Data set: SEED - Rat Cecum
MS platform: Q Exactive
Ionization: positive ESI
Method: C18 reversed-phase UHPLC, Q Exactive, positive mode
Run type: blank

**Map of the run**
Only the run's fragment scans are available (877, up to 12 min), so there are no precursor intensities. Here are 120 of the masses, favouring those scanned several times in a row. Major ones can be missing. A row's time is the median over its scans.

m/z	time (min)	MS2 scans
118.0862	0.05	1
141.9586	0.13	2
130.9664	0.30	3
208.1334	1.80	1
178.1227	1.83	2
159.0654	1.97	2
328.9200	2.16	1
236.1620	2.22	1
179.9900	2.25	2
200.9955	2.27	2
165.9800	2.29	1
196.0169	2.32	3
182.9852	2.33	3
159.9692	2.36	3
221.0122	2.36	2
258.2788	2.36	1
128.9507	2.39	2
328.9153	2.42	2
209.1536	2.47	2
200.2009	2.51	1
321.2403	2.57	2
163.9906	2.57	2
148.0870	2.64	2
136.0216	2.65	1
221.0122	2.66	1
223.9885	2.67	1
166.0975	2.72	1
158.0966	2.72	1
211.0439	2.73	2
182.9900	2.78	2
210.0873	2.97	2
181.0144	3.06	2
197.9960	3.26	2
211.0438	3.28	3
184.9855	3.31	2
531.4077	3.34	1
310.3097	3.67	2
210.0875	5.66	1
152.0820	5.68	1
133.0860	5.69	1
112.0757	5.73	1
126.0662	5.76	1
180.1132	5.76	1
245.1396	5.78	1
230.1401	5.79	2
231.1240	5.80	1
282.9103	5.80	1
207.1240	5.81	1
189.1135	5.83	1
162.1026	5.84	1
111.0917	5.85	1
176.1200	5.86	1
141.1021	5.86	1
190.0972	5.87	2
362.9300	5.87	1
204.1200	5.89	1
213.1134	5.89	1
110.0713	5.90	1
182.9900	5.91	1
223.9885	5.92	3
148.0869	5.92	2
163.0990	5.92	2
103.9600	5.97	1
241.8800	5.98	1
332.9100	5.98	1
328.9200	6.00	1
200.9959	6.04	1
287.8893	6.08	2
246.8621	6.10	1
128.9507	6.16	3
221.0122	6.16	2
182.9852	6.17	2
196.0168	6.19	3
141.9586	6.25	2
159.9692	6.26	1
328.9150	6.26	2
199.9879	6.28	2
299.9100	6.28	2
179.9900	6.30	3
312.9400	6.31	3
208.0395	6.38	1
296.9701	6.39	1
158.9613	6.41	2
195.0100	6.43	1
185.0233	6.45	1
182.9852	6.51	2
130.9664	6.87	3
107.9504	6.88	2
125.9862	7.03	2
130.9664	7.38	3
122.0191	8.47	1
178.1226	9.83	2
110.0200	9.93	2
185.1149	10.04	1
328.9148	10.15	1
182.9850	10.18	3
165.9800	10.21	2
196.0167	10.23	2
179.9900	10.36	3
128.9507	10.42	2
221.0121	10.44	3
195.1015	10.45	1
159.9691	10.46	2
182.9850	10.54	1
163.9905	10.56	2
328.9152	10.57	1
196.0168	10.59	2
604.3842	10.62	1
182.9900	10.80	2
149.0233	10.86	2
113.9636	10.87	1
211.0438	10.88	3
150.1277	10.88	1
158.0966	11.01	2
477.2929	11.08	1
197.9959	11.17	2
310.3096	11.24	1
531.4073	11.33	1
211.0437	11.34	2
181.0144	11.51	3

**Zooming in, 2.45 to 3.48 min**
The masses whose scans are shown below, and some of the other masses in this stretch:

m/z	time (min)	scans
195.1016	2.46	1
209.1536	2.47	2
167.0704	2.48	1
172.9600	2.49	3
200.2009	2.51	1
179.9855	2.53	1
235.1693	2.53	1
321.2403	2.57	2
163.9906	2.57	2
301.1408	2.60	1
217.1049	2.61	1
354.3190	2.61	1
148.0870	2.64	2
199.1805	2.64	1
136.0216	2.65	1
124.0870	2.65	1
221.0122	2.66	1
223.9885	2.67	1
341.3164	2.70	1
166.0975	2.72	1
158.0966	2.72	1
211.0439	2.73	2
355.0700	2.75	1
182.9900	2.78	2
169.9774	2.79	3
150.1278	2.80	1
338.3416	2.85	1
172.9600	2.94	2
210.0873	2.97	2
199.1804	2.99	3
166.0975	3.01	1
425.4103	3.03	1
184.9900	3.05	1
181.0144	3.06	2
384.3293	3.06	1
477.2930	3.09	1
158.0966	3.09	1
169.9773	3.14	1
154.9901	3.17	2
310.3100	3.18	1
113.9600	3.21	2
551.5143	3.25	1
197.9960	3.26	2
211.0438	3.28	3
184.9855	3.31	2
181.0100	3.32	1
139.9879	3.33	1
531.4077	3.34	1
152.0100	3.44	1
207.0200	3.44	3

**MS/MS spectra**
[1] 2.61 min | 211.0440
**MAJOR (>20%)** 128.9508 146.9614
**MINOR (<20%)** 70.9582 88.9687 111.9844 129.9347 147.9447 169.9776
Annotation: Reads as inorganic or metal-containing ion.

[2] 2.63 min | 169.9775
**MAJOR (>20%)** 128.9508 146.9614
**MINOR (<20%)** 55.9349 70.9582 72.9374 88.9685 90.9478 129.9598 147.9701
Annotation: Reads as inorganic or metal-containing ion.

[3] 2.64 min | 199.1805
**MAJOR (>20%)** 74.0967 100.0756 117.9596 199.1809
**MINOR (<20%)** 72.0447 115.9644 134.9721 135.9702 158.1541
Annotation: C11H23N2O+; most likely C11H22N2O as [M+H]+. No structure assigned. Class: Organic carbonic acids and derivatives.
Structure candidates for C11H22N2O [M+H]+, most likely first:
- 3-cyclohexyl-1,1-diethylurea, CCN(CC)C(=O)NC1CCCCC1: 0.30
- not listed: 0.70
Fragment ions:
- 199.1809: C11H23N2O+ precursor
- 158.1541: C9H20NO+ loss of C2H3N
- 100.0756: C5H10NO+ loss of C6H13N
- 74.0967: C4H12N+ loss of C7H11NO
- 72.0447: C3H6NO+ loss of C8H17N

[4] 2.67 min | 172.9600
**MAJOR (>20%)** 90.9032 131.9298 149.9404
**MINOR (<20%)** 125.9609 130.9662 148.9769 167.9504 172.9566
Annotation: Reads as inorganic or metal-containing ion.

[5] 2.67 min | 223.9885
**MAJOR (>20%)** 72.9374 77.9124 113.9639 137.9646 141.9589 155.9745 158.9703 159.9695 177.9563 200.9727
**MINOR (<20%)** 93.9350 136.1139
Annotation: Reads as inorganic or metal-containing ion.

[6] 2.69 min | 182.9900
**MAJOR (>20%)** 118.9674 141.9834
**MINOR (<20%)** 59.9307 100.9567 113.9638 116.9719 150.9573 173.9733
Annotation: Reads as inorganic or metal-containing ion.

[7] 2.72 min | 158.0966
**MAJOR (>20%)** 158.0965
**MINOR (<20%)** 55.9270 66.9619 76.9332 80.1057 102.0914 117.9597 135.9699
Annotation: Reads as inorganic or metal-containing ion. This scan alone may not settle the call.

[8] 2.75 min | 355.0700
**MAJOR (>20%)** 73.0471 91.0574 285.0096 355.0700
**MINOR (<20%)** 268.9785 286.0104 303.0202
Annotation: Reads as siloxane background ion.

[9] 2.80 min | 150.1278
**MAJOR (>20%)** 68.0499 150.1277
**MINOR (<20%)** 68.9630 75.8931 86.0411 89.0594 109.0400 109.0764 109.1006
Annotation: Composition C10H16N+; not identified further.

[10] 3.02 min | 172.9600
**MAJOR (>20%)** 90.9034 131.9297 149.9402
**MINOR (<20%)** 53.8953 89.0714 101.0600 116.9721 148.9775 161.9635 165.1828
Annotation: Reads as inorganic or metal-containing ion.

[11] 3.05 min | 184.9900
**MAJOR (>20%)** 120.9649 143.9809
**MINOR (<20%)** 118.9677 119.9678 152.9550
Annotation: Reads as inorganic or metal-containing ion.

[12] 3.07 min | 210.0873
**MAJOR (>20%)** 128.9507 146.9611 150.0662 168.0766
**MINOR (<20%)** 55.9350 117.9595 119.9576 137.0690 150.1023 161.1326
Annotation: C9H12N3O3+; most likely C9H11N3O3 as [M+H]+. No structure assigned. Much of the strong signal is not assigned to this ion.

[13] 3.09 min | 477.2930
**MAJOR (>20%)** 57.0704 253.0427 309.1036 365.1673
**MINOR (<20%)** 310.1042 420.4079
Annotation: Tentative composition C28H43FO3P+.
Structure candidates for C28H42FO3P [M+H]+, most likely first:
- CC(C)(C)c1ccc(OP(=O)(F)Oc2ccc(C(C)(C)C)cc2C(C)(C)C)c(C(C)(C)C)c1: 0.32
- not listed: 0.68
Fragment ions:
- 365.1673: C20H27FO3P+ loss of C8H16
- 309.1036: C16H19FO3P+ loss of C12H24
- 253.0427: C12H11FO3P+
- 57.0704: C4H9+

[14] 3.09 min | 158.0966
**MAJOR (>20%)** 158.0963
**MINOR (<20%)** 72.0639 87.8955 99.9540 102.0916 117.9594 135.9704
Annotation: Reads as inorganic or metal-containing ion. This scan alone may not settle the call.

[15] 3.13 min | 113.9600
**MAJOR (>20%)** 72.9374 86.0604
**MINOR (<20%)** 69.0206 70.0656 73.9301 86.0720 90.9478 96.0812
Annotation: Reads as inorganic or metal-containing ion. This scan alone may not settle the call.

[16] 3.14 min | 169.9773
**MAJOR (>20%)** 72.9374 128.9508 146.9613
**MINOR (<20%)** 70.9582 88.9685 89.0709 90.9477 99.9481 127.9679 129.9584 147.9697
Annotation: Reads as inorganic or metal-containing ion.

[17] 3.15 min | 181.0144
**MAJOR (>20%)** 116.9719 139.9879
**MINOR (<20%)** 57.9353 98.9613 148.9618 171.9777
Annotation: Reads as inorganic or metal-containing ion.

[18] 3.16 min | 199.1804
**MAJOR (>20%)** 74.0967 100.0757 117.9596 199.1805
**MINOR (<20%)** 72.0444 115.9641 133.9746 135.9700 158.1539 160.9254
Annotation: C11H23N2O+; most likely C11H22N2O as [M+H]+. No structure assigned. Class: Organic carbonic acids and derivatives.
Structure candidates for C11H22N2O [M+H]+, most likely first:
- 3-cyclohexyl-1,1-diethylurea, CCN(CC)C(=O)NC1CCCCC1: 0.30
- not listed: 0.70
Fragment ions:
- 199.1805: C11H23N2O+ precursor
- 158.1539: C9H20NO+ loss of C2H3N
- 100.0757: C5H10NO+ loss of C6H13N
- 74.0967: C4H12N+ loss of C7H11NO
- 72.0444: C3H6NO+ loss of C8H17N

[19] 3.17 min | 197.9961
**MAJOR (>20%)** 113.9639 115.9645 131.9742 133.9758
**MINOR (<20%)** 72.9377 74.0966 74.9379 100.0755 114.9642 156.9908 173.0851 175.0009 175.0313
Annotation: Reads as inorganic or metal-containing ion.

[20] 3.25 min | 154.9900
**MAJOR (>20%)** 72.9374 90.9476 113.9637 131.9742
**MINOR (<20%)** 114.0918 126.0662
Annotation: Reads as inorganic or metal-containing ion.

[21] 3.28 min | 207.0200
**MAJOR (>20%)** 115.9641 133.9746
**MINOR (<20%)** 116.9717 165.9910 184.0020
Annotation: Reads as inorganic or metal-containing ion. This scan alone may not settle the call.

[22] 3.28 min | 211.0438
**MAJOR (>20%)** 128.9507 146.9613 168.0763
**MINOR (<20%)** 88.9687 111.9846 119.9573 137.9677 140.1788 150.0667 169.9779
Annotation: Reads as inorganic or metal-containing ion.

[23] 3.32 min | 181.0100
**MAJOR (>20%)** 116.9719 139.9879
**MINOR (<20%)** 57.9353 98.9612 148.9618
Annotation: Reads as inorganic or metal-containing ion.

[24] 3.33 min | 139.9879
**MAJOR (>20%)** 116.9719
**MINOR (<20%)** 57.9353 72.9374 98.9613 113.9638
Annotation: Reads as inorganic or metal-containing ion.

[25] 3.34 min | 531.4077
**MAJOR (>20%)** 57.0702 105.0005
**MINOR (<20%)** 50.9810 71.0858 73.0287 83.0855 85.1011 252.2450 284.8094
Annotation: [M+H]+ of C30H58O5S; probably CCCCCCCCCCCCOC(=O)CCSCCC(=O)OCCCCCCC(O)CCCCC or a near isomer. Class: Carboxylic acids and derivatives.
Fragment ions:
- 105.0005: C3H5O2S+
- 85.1011: C6H13+
- 83.0855: C6H11+
- 73.0287: C3H5O2+
- 71.0858: C5H11+
- 57.0702: C4H9+

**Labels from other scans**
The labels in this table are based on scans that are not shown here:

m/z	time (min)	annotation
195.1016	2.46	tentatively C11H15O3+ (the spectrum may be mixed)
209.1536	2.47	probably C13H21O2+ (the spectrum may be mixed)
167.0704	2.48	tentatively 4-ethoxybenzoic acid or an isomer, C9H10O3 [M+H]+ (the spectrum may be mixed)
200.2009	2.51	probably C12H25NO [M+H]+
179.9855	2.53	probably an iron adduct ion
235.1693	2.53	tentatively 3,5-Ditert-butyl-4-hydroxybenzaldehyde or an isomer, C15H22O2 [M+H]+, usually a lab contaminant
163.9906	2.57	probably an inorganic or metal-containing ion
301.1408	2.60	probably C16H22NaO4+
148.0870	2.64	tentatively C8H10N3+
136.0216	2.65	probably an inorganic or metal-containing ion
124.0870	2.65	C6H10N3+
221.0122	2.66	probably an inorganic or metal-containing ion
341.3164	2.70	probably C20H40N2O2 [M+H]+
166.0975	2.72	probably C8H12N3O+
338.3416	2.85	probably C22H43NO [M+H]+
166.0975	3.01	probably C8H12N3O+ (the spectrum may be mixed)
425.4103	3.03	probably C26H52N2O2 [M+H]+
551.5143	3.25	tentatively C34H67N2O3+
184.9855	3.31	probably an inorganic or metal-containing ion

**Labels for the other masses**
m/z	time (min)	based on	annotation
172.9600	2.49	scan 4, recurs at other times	probably an inorganic or metal-containing ion (perhaps background, or a peak's tail)
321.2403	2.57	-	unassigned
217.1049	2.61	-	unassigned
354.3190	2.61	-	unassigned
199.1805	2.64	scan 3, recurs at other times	probably C11H22N2O [M+H]+ (perhaps background, or a peak's tail)
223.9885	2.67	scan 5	probably an inorganic or metal-containing ion
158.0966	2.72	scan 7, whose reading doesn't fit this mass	unassigned
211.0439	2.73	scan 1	probably an inorganic or metal-containing ion
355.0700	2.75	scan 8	probably a siloxane background ion
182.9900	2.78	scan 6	probably an inorganic or metal-containing ion
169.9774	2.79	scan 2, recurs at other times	probably an inorganic or metal-containing ion (perhaps background, or a peak's tail)
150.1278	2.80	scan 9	probably C10H16N+
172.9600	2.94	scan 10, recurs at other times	probably an inorganic or metal-containing ion (perhaps background, or a peak's tail)
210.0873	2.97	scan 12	probably C9H11N3O3 [M+H]+ (the spectrum may be mixed)
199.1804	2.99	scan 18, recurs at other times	probably C11H22N2O [M+H]+ (perhaps background, or a peak's tail)
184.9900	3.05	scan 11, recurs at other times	probably an inorganic or metal-containing ion (perhaps background, or a peak's tail)
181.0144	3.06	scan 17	probably an inorganic or metal-containing ion
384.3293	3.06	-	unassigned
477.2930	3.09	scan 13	tentatively C28H43FO3P+
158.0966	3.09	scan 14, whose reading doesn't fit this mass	unassigned
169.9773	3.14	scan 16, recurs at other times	probably an inorganic or metal-containing ion (perhaps background, or a peak's tail)
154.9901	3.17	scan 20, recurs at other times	probably an inorganic or metal-containing ion (perhaps background, or a peak's tail)
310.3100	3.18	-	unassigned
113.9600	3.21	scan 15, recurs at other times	probably an inorganic or metal-containing ion (perhaps background, or a peak's tail)
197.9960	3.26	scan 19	probably an inorganic or metal-containing ion
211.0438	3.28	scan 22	probably an inorganic or metal-containing ion
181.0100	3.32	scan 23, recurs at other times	probably an inorganic or metal-containing ion (perhaps background, or a peak's tail)
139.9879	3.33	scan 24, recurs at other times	probably an inorganic or metal-containing ion (perhaps background, or a peak's tail)
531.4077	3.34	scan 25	likely CCCCCCCCCCCCOC(=O)CCSCCC(=O)OCCCCCCC(O)CCCCC or an isomer, C30H58O5S [M+H]+, usually a lab contaminant
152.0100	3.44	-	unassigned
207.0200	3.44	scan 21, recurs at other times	probably an inorganic or metal-containing ion (perhaps background, or a peak's tail)